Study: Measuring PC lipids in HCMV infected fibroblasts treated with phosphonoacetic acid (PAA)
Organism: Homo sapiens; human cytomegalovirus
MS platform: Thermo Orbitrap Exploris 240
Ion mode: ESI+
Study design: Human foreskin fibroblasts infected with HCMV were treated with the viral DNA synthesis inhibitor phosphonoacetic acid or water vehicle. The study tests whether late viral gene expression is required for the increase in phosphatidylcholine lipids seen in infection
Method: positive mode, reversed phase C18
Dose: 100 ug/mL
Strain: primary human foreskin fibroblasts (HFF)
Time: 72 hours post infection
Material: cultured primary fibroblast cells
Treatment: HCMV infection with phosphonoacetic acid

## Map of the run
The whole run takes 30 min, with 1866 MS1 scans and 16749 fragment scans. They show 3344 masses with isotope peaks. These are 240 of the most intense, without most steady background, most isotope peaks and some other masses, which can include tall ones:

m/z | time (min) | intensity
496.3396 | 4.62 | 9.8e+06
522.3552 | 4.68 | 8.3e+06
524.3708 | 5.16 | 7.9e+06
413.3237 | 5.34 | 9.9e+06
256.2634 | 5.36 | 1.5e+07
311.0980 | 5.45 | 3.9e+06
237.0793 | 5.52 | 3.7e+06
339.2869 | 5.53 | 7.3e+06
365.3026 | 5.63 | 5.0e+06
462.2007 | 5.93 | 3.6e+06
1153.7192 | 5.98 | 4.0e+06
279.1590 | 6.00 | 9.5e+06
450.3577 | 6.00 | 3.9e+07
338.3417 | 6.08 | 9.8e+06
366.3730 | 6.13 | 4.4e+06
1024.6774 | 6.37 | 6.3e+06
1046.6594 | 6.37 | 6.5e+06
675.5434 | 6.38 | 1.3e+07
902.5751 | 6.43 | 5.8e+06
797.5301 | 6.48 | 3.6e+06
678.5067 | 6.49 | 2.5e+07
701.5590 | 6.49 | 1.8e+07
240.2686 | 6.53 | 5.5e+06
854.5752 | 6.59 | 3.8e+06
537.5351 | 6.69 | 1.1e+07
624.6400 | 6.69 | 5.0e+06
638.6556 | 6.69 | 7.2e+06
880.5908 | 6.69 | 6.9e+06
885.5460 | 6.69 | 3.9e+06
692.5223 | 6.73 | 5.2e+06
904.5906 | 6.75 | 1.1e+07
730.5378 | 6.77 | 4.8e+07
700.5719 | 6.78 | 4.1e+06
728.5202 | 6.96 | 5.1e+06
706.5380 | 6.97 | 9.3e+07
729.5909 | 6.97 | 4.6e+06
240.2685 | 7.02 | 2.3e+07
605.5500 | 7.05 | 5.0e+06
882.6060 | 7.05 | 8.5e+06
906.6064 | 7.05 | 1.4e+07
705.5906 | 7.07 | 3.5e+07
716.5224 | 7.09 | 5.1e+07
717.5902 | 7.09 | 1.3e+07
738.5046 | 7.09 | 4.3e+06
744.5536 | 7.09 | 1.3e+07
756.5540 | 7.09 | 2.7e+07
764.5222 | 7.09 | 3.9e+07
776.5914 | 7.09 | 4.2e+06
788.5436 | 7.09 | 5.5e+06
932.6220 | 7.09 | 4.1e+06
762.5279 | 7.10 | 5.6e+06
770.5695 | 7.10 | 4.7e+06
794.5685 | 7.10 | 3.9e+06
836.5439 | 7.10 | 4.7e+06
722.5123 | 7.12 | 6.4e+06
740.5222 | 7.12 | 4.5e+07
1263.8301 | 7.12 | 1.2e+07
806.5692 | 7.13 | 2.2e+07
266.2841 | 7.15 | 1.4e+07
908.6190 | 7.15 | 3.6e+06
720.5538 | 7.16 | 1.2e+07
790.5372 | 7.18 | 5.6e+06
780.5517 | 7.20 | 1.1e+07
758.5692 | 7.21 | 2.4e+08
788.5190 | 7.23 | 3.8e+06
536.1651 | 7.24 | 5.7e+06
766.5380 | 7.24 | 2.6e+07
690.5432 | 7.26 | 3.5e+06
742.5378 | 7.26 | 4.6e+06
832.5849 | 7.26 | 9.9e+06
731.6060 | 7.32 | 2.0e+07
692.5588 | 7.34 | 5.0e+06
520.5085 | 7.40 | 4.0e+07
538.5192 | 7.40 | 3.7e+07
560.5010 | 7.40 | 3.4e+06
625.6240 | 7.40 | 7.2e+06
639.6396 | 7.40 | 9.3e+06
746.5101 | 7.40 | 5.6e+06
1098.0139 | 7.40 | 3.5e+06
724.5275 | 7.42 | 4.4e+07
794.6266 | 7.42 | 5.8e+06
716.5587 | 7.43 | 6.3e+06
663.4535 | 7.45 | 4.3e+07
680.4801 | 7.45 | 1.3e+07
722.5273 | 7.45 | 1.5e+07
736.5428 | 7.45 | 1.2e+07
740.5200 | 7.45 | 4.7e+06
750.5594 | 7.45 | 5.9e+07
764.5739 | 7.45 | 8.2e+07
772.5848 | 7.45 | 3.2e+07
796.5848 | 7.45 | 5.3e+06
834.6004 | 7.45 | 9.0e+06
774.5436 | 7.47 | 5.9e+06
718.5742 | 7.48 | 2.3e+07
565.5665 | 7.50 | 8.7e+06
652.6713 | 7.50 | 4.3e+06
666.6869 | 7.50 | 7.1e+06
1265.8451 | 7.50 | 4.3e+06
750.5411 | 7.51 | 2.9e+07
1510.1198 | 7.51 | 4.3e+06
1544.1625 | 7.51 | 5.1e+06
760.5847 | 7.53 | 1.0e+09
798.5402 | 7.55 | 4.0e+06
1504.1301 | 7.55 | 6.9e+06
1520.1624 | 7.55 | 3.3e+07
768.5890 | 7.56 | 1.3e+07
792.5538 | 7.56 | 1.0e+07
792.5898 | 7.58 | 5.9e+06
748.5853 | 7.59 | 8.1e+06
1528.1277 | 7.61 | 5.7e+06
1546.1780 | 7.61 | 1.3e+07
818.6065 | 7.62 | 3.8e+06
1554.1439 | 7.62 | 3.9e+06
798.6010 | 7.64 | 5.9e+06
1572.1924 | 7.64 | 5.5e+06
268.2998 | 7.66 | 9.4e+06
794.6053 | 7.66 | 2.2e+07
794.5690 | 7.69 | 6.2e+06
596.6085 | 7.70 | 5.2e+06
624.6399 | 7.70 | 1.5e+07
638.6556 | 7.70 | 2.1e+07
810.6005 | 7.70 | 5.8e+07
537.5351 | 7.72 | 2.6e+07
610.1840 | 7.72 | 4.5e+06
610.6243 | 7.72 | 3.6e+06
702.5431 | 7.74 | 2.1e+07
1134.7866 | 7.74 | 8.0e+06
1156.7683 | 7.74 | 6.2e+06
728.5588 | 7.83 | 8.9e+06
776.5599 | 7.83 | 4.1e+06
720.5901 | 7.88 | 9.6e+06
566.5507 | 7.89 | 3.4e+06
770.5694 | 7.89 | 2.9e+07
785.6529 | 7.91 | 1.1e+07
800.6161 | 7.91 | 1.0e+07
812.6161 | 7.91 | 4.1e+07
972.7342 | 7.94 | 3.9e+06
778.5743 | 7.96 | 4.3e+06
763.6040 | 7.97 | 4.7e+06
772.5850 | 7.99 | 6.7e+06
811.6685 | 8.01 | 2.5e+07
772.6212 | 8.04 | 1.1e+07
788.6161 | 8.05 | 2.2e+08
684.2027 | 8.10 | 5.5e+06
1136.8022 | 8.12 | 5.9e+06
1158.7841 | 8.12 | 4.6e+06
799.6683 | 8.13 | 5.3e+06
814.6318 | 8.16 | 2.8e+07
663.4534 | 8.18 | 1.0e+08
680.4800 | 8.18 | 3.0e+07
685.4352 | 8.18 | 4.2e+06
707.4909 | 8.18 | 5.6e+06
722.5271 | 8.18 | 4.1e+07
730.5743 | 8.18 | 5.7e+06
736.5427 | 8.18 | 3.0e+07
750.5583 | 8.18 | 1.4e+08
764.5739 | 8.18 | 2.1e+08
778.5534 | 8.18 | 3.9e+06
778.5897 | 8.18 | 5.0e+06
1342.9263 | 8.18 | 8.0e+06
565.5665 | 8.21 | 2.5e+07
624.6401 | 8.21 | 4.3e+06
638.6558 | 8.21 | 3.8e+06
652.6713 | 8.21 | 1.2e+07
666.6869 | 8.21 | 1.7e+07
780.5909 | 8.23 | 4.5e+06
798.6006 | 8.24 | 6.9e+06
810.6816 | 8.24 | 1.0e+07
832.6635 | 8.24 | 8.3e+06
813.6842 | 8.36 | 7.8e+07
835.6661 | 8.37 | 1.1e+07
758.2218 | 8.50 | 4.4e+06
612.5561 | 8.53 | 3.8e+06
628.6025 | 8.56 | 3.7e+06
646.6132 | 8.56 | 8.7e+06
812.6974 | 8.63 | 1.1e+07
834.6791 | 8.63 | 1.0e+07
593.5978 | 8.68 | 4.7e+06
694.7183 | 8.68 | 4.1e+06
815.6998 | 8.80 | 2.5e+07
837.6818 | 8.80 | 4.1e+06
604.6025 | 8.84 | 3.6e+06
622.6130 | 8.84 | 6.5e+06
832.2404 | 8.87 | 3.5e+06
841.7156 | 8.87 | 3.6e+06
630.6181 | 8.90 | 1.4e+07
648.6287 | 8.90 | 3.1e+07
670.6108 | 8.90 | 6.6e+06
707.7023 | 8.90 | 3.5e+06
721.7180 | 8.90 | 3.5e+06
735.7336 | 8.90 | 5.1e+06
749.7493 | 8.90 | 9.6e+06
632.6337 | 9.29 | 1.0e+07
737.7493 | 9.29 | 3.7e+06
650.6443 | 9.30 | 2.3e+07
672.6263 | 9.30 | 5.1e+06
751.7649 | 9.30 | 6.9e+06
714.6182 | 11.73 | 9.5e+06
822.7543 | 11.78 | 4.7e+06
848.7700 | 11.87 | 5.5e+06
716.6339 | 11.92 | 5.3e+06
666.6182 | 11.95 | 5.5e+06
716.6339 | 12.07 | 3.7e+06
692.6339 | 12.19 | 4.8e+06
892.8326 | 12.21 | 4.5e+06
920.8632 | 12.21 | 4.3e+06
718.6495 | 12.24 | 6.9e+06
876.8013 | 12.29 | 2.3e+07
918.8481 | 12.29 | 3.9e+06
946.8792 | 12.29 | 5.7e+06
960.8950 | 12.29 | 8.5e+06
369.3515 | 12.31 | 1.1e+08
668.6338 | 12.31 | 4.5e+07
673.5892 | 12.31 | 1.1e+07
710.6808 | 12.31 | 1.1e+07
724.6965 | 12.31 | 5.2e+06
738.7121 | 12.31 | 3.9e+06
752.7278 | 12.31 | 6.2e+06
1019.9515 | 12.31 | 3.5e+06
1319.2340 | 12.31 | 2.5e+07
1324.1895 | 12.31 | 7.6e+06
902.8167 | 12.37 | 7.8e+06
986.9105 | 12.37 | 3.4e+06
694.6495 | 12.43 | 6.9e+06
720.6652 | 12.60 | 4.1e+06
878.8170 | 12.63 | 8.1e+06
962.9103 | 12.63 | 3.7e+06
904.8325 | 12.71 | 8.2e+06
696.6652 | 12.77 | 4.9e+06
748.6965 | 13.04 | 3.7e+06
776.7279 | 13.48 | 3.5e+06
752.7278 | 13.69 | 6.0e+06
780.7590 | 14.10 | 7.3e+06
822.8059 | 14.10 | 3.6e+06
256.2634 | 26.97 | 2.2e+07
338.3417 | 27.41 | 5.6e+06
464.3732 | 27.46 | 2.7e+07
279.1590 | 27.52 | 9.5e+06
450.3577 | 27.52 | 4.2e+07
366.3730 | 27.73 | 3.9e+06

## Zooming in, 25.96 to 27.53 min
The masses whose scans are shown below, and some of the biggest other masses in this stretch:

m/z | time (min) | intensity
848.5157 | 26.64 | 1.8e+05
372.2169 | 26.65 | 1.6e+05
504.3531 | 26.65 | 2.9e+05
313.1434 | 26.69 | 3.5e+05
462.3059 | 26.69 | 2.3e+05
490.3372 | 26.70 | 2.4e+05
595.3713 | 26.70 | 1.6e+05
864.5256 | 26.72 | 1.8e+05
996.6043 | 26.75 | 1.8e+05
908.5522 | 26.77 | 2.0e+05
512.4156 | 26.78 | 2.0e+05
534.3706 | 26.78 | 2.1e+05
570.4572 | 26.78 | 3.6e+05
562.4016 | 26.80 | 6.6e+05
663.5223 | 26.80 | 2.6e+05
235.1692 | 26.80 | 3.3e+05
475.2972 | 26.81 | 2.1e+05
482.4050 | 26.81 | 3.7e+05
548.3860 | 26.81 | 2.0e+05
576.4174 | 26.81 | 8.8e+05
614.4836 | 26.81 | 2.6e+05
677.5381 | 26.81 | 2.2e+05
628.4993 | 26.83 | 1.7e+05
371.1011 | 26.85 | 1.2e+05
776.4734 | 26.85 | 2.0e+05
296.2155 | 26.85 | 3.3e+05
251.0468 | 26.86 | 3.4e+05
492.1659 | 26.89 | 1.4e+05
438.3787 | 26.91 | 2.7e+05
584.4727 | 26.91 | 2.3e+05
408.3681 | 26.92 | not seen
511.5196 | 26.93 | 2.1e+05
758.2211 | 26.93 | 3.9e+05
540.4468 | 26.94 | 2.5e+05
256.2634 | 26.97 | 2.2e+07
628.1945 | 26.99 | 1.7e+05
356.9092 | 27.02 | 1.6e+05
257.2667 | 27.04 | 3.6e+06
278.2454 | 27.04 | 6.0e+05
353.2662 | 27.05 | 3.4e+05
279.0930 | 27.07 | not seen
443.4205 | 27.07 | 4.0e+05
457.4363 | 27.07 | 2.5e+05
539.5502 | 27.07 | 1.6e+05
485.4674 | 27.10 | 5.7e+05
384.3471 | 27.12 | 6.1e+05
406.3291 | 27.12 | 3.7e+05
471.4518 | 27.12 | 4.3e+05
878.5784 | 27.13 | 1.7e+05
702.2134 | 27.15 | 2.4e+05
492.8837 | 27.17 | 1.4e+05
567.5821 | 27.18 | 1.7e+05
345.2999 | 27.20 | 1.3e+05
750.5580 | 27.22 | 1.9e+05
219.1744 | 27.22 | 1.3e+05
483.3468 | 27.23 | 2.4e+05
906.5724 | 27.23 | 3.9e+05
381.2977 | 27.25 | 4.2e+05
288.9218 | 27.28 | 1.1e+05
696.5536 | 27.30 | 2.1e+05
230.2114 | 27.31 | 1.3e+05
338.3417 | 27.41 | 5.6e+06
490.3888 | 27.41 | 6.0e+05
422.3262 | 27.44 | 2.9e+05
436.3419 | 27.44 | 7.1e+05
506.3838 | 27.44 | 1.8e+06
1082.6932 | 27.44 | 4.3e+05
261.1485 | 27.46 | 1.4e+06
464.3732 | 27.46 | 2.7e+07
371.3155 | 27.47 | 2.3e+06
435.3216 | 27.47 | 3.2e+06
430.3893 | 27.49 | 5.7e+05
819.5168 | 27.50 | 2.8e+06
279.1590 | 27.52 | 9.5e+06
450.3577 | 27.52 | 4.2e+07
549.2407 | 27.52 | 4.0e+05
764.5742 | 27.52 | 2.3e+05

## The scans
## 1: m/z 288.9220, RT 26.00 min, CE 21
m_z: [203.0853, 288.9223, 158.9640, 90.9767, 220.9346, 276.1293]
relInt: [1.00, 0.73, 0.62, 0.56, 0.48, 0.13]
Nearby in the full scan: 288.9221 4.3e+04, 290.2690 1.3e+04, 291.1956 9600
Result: Likely inorganic or metal-containing ion. Confidence 0.80.

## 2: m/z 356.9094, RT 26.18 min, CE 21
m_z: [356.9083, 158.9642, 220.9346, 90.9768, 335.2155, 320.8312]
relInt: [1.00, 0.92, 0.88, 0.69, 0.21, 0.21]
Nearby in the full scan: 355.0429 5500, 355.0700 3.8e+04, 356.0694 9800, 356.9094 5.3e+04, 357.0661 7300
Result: Likely inorganic or metal-containing ion. Confidence 0.65.

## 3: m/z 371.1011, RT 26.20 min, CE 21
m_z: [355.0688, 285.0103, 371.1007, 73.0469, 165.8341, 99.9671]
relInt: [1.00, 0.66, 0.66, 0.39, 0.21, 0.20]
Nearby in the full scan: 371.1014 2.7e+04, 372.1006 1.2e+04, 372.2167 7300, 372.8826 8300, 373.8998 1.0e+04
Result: Likely siloxane background ion. A better scan would help confirm this. Confidence 0.93.

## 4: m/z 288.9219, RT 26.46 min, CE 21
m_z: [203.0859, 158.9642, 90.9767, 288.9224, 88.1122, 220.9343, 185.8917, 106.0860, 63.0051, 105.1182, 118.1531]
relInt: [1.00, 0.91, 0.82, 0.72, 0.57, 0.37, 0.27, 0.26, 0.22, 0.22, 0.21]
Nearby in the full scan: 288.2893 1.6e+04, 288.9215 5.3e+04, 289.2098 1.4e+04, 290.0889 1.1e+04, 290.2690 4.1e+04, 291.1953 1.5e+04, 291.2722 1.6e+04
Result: Likely inorganic or metal-containing ion. Confidence 0.80.

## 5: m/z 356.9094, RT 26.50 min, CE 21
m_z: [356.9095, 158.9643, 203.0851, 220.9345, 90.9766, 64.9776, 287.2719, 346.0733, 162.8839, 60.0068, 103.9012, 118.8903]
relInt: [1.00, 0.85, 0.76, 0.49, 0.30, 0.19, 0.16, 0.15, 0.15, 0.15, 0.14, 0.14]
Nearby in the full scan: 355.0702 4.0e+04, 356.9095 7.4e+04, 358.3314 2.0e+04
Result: Likely inorganic or metal-containing ion. Confidence 0.80.

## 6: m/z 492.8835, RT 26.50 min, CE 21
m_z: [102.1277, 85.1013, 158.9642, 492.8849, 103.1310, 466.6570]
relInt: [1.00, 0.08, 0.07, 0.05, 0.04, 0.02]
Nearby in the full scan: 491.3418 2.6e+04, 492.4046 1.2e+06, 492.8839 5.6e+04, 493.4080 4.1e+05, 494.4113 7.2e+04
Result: No confident match or formula. The spectrum may be mixed.

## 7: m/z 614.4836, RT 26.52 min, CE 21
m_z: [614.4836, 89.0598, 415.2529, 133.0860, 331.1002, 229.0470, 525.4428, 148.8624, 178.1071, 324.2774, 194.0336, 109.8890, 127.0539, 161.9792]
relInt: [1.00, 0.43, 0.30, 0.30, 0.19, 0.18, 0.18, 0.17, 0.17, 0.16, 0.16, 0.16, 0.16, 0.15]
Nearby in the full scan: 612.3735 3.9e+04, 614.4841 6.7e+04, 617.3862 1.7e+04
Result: Ion formula probably C31H68NO10+.

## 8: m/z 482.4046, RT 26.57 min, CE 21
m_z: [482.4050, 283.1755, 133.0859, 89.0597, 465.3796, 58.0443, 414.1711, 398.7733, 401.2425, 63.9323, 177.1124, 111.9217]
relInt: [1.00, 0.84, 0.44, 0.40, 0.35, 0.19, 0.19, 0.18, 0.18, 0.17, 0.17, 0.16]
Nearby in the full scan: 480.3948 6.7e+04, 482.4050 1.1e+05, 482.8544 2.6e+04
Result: C25H56NO7+; most likely C25H52O7 as [M+NH4]+. No structure assigned. Confidence 0.89. Class: Organooxygen compounds.
Peak formulas, by exact mass:
  482.4050: precursor
  465.3796: C25H53O7+ loss of NH3
  283.1755: C12H27O7+ loss of C13H29N
Possible structures for C25H52O7 [M+NH4]+ (probability):
  0.22 CCCCCCCCCCCCCOCCOCCOCCOCCOCCOCCO
  0.10 CCCCCCCCCCCC(C)OCCOCCOCCOCCOCCOCCO (in silico)
  0.68 none of these

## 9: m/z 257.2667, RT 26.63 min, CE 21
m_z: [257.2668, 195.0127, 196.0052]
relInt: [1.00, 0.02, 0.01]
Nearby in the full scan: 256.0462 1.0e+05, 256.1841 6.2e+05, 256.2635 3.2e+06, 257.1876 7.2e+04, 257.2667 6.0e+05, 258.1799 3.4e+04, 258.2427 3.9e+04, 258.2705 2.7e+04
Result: Ion formula probably C16H34NO+. What was isolated is the M+1 isotope of that ion.

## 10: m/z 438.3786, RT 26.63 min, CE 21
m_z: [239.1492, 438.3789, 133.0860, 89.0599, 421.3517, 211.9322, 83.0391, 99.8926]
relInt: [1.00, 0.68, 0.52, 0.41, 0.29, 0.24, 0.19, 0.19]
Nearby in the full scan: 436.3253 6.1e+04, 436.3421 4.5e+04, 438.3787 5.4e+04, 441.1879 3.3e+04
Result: C23H52NO6+; most likely C23H48O6 as [M+NH4]+. No structure assigned. Confidence 0.89. Class: Organooxygen compounds.
Peak formulas, by exact mass:
  438.3789: precursor
  421.3517: C23H49O6+ loss of NH3
  239.1492: C10H23O6+ loss of C13H29N
Possible structures for C23H48O6 [M+NH4]+ (probability):
  0.15 2-[2-[2-[2-(2-tridecoxyethoxy)ethoxy]ethoxy]ethoxy]ethanol, CCCCCCCCCCCCCOCCOCCOCCOCCOCCO
  0.05 CCCCCCCCCCCC(C)OCCOCCOCCOCCOCCO (in silico)
  0.80 none of these

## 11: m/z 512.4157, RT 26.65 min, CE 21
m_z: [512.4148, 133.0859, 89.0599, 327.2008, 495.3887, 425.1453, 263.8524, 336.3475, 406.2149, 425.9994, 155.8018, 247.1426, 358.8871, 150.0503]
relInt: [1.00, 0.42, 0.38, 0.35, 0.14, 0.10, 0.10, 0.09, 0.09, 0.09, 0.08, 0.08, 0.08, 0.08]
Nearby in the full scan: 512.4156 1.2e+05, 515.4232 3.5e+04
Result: Ion formula probably C26H58NO8+. Confidence 0.65.
Peak formulas, by exact mass:
  512.4148: precursor
  495.3887: C26H55O8+ loss of NH3
  327.2008: C14H31O8+ loss of C12H27N
  133.0859: C6H13O3+
  89.0599: C4H9O2+
Possible structures for C26H54O8 [M+NH4]+ (probability):
  0.30 Dodecylheptaglycol, CCCCCCCCCCCCOCCOCCOCCOCCOCCOCCOCCO
  0.70 none of these

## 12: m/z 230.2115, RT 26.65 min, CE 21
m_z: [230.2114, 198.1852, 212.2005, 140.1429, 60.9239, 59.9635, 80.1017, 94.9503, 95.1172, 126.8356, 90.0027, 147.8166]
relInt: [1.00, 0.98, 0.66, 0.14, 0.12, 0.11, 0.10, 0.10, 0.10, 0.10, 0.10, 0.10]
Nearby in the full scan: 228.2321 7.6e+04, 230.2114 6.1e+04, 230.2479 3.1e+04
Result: C13H28NO2+; most likely C13H27NO2 as [M+H]+. No structure assigned. A better scan would help confirm this. Confidence 0.80.
Peak formulas, by exact mass:
  230.2114: precursor
  212.2005: C13H26NO+ loss of H2O
  198.1852: C12H24NO+ loss of CH4O
  140.1429: C9H18N+ loss of C4H10O2

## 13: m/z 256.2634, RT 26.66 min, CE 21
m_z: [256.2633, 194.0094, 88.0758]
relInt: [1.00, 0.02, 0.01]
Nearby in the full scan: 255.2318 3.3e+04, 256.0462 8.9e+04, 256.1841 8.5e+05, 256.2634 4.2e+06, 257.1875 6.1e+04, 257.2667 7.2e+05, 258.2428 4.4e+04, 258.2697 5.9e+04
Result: Ion formula probably C16H34NO+. A better scan would help confirm this.

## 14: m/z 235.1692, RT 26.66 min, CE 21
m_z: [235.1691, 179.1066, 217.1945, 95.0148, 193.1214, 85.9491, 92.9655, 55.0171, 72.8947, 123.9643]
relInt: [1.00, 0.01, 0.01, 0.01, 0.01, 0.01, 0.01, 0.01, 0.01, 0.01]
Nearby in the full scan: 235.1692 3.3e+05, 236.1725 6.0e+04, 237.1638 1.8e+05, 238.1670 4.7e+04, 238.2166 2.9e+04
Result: Ion formula probably C15H23O2+.

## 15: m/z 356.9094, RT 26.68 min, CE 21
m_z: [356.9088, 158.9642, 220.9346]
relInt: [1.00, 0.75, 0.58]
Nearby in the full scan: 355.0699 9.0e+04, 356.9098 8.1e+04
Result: Likely inorganic or metal-containing ion. A better scan would help confirm this. Confidence 0.78.

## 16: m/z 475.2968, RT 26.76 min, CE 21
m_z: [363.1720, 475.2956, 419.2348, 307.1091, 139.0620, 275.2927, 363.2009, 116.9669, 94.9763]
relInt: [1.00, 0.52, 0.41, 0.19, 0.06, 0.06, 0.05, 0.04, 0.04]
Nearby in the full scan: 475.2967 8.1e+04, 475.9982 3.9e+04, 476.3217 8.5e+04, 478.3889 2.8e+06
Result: C28H44O4P+; most likely C28H43O4P as [M+H]+. No structure assigned. Confidence 0.95. Class: Organic phosphoric acids and derivatives.
Peak formulas, by exact mass:
  475.2956: precursor
  419.2348: C24H36O4P+ loss of C4H8
  363.1720: C20H28O4P+ loss of C8H16
  307.1091: C16H20O4P+ loss of C12H24
Possible structures for C28H43O4P [M+H]+ (probability):
  0.55 bis(2,4-ditert-butylphenyl) hydrogen phosphate, CC(C)(C)c1ccc(OP(=O)(O)Oc2ccc(C(C)(C)C)cc2C(C)(C)C)c(C(C)(C)C)c1
  0.45 none of these

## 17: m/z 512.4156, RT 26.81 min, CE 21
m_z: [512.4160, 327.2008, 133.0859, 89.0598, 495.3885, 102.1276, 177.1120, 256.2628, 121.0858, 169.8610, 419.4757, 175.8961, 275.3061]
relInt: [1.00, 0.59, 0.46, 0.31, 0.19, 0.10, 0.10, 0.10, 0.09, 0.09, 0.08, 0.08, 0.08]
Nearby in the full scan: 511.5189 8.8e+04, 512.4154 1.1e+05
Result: C26H58NO8+; most likely C26H54O8 as [M+NH4]+. No structure assigned. Confidence 0.93. Class: Organooxygen compounds.
Peak formulas, by exact mass:
  512.4160: precursor
  495.3885: C26H55O8+ loss of NH3
  327.2008: C14H31O8+ loss of C12H27N
  256.2628: C16H34NO+
  177.1120: C8H17O4+
  133.0859: C6H13O3+
  121.0858: C5H13O3+
  89.0598: C4H9O2+
Possible structures for C26H54O8 [M+NH4]+ (probability):
  0.18 Dodecylheptaglycol, CCCCCCCCCCCCOCCOCCOCCOCCOCCOCCOCCO
  0.07 CCCCCCCCCCC(C)OCCOCCOCCOCCOCCOCCOCCO (in silico)
  0.06 CCCCCCCC(CCCC)OCCOCCOCCOCCOCCOCCOCCO
  0.69 none of these

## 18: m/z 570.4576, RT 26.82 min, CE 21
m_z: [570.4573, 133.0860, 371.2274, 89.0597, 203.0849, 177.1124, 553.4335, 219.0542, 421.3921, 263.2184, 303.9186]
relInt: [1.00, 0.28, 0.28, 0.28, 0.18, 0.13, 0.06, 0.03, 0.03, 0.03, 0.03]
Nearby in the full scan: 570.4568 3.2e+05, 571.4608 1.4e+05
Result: C29H64NO9+; most likely C29H60O9 as [M+NH4]+. No structure assigned. Confidence 0.90.
Peak formulas, by exact mass:
  570.4573: precursor
  371.2274: C16H35O9+ loss of C13H29N
  177.1124: C8H17O4+
  133.0860: C6H13O3+
  89.0597: C4H9O2+
Possible structures for C29H60O9 [M+NH4]+ (probability):
  0.23 CCCCCCCCCCCC(C)OCCOCCOCCOCCOCCOCCOCCOCCO
  0.06 CCCCCCCCCCCCCOCCOCCOCCOCCOCCOCCOCCOCCO
  0.03 CCCCCCC(CCCCCC)OCCOCCOCCOCCOCCOCCOCCOCCO (in silico)
  0.68 none of these

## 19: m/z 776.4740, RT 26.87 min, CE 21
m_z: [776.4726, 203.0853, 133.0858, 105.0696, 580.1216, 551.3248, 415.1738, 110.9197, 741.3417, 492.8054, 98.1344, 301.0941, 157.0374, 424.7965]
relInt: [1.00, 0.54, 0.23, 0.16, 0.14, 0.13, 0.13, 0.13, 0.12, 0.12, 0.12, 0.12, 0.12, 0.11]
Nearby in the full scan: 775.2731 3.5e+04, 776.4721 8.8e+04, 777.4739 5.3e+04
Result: No confident match or formula.

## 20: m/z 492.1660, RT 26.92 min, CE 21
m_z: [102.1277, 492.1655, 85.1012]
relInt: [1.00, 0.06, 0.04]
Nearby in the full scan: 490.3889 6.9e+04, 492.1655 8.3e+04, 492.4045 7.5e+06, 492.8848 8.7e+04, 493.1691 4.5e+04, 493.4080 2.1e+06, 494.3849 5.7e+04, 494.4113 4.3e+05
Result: Tentative formulas, best first: C27H26NO8+ 0.31. The spectrum may be mixed.

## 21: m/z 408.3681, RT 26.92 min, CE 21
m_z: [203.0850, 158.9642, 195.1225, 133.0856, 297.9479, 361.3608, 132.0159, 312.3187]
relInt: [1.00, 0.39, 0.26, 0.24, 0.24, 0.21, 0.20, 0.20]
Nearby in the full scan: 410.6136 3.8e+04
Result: Ion formula probably C22H50NO5+.

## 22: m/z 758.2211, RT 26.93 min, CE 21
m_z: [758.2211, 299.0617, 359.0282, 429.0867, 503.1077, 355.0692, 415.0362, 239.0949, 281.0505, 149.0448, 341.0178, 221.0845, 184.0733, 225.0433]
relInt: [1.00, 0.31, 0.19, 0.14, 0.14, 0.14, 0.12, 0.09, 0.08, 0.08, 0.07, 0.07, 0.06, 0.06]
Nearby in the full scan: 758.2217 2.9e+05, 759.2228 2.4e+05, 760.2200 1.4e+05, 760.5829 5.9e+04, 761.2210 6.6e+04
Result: Unknown.

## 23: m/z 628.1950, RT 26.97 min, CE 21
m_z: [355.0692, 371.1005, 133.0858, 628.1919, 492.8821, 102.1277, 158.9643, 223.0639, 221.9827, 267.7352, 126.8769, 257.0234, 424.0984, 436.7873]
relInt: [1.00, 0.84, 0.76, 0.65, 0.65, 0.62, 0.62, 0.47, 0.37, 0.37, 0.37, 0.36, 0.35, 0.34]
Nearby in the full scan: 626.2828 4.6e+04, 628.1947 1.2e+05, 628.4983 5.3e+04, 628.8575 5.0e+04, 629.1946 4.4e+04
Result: Likely siloxane background ion. A better scan would help confirm this. Confidence 0.93.

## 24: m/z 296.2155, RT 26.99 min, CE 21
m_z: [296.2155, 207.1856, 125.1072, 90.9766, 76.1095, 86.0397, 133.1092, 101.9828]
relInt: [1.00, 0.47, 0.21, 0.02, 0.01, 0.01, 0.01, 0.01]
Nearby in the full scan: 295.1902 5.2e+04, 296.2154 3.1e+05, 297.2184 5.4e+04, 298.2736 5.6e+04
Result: Tentative formulas, best first: C16H30N3S+ 0.74. The first would be C16H29N3S as [M+H]+. If C16H30N3S+: assigned ions: 207.1856 C13H23N2+, 125.1072 C7H13N2+.

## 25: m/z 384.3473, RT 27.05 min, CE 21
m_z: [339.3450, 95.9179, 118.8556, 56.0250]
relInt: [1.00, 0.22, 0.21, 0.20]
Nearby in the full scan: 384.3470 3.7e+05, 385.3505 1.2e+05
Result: Ion formula probably C23H46NO3+. Much of the strong signal is not assigned to this ion.

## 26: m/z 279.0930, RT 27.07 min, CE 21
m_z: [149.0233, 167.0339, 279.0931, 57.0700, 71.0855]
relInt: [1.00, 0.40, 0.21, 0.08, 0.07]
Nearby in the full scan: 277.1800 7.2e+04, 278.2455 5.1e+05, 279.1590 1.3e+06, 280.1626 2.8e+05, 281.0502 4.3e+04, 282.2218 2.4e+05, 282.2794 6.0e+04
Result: Ion formula probably C18H16OP+. The call may need more than this one scan. Much of the strong signal is not assigned to this ion.

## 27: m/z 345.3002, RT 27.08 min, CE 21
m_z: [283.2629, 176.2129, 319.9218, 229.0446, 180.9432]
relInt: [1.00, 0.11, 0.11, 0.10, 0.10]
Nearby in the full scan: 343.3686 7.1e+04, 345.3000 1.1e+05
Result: Composition C20H41O4+; not identified further. Confidence 0.95. Class: Fatty Acyls.
Peak formulas, by exact mass:
  283.2629: C18H35O2+ loss of C2H6O2
Possible structures for C20H40O4 [M+H]+ (probability):
  0.37 2-(2-hydroxyethoxy)ethyl hexadecanoate, CCCCCCCCCCCCCCCC(=O)OCCOCCO
  0.04 14-(1-hydroxyethoxy)-3,3,14-trimethylpentadecanoic acid, CC(O)OC(C)(C)CCCCCCCCCCC(C)(C)CC(=O)O
  0.59 none of these

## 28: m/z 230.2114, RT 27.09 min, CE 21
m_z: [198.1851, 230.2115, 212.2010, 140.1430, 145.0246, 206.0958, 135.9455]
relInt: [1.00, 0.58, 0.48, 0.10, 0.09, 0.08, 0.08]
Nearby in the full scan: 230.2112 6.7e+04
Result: C13H28NO2+; most likely C13H27NO2 as [M+H]+. No structure assigned. Confidence 0.89.
Peak formulas, by exact mass:
  230.2115: precursor
  212.2010: C13H26NO+ loss of H2O
  198.1851: C12H24NO+ loss of CH4O
  140.1430: C9H18N+ loss of C4H10O2

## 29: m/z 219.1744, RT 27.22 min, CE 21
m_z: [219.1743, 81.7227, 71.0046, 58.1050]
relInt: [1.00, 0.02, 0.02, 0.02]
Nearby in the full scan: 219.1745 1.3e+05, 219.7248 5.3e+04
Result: Ion formula probably C15H23O+. A better scan would help confirm this.

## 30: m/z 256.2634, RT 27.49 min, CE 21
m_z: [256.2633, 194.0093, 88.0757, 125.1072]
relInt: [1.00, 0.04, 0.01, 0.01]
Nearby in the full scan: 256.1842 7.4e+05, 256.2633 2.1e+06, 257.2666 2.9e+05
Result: Composition C16H34NO+; not identified further. May be an in-source fragment.

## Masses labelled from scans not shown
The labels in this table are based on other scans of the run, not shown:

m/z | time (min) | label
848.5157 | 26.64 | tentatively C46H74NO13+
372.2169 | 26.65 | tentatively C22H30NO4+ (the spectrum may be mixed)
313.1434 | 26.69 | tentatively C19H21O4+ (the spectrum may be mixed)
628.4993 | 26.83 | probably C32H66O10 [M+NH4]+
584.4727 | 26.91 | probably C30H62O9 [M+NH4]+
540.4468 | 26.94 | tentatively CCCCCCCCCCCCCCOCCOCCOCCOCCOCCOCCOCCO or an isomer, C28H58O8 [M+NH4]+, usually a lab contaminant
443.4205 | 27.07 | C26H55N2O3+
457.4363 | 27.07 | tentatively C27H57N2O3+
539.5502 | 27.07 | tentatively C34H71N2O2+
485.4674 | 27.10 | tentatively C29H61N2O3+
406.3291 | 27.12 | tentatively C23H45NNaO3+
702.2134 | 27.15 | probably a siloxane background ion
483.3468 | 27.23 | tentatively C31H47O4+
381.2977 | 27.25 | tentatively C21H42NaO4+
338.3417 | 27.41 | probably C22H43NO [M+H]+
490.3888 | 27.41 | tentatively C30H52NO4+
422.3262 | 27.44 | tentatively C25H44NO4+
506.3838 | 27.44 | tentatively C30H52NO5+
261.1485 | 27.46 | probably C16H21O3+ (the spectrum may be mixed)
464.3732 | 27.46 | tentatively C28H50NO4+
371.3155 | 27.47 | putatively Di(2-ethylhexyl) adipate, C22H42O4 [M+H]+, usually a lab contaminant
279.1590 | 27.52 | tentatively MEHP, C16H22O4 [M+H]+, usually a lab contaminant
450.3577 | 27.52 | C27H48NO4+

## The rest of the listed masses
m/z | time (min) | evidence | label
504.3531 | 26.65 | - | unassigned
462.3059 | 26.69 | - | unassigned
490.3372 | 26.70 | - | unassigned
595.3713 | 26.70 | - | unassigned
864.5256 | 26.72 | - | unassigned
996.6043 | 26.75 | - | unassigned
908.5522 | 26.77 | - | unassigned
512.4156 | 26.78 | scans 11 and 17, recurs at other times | probably C26H54O8 [M+NH4]+ (perhaps background, or a peak's tail)
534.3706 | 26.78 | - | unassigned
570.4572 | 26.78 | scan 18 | probably C29H60O9 [M+NH4]+
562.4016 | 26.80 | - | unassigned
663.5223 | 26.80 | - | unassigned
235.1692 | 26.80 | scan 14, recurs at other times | tentatively C15H23O2+ (perhaps background, or a peak's tail)
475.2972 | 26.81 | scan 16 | probably C28H43O4P [M+H]+
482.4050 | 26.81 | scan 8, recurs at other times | probably C25H52O7 [M+NH4]+ (perhaps background, or a peak's tail)
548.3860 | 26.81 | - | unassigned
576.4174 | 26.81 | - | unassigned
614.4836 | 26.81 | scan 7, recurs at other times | tentatively C31H68NO10+ (perhaps background, or a peak's tail)
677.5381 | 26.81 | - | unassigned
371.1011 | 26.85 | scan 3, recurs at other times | probably a siloxane background ion (perhaps background, or a peak's tail)
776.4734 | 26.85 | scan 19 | unassigned
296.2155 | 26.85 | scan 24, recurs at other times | unassigned (perhaps background, or a peak's tail)
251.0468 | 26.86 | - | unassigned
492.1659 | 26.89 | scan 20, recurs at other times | unassigned (perhaps background, or a peak's tail)
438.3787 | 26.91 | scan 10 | probably C23H48O6 [M+NH4]+
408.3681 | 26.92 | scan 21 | tentatively C22H50NO5+ (not in the survey scan, so doubtful)
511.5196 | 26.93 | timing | probably [2M+H]+ of the molecule that gives 256.2634 (tentatively C16H33NO)
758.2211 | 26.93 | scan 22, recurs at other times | unassigned (perhaps background, or a peak's tail)
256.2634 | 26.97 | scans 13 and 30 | tentatively C16H34NO+, which with 278.2454 and 511.5196 fits [M+H]+ of C16H33NO
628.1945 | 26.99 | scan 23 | probably a siloxane background ion
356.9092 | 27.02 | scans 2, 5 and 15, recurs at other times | probably an inorganic or metal-containing ion (perhaps background, or a peak's tail)
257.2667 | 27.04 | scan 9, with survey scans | probably an isotope peak of 256.2634
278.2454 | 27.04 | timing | probably [M+Na]+ of the molecule that gives 256.2634 (tentatively C16H33NO)
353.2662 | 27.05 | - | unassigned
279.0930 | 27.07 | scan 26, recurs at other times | tentatively C18H16OP+ (the spectrum may be mixed) (not in the survey scan, so doubtful) (perhaps background, or a peak's tail)
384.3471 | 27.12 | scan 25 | tentatively C23H46NO3+ (the spectrum may be mixed)
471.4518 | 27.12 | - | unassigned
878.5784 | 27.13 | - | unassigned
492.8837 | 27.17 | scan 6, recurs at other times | unassigned (perhaps background, or a peak's tail)
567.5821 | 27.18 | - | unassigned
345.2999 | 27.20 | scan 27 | C20H41O4+
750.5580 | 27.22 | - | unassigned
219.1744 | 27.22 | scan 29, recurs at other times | tentatively C15H23O+ (perhaps background, or a peak's tail)
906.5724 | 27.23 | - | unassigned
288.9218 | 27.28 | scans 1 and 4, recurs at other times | probably an inorganic or metal-containing ion (perhaps background, or a peak's tail)
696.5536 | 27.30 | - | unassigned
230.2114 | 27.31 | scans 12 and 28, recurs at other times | probably C13H27NO2 [M+H]+ (perhaps background, or a peak's tail)
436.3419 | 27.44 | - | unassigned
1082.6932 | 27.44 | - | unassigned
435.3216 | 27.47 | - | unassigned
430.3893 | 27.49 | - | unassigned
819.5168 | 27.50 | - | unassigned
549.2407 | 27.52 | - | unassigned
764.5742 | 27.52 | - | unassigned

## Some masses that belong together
- At 26.97 min, 3 masses probably come from one molecule, C16H33NO: 256.2634 [M+H]+, 278.2454 [M+Na]+ and 511.5196 [2M+H]+.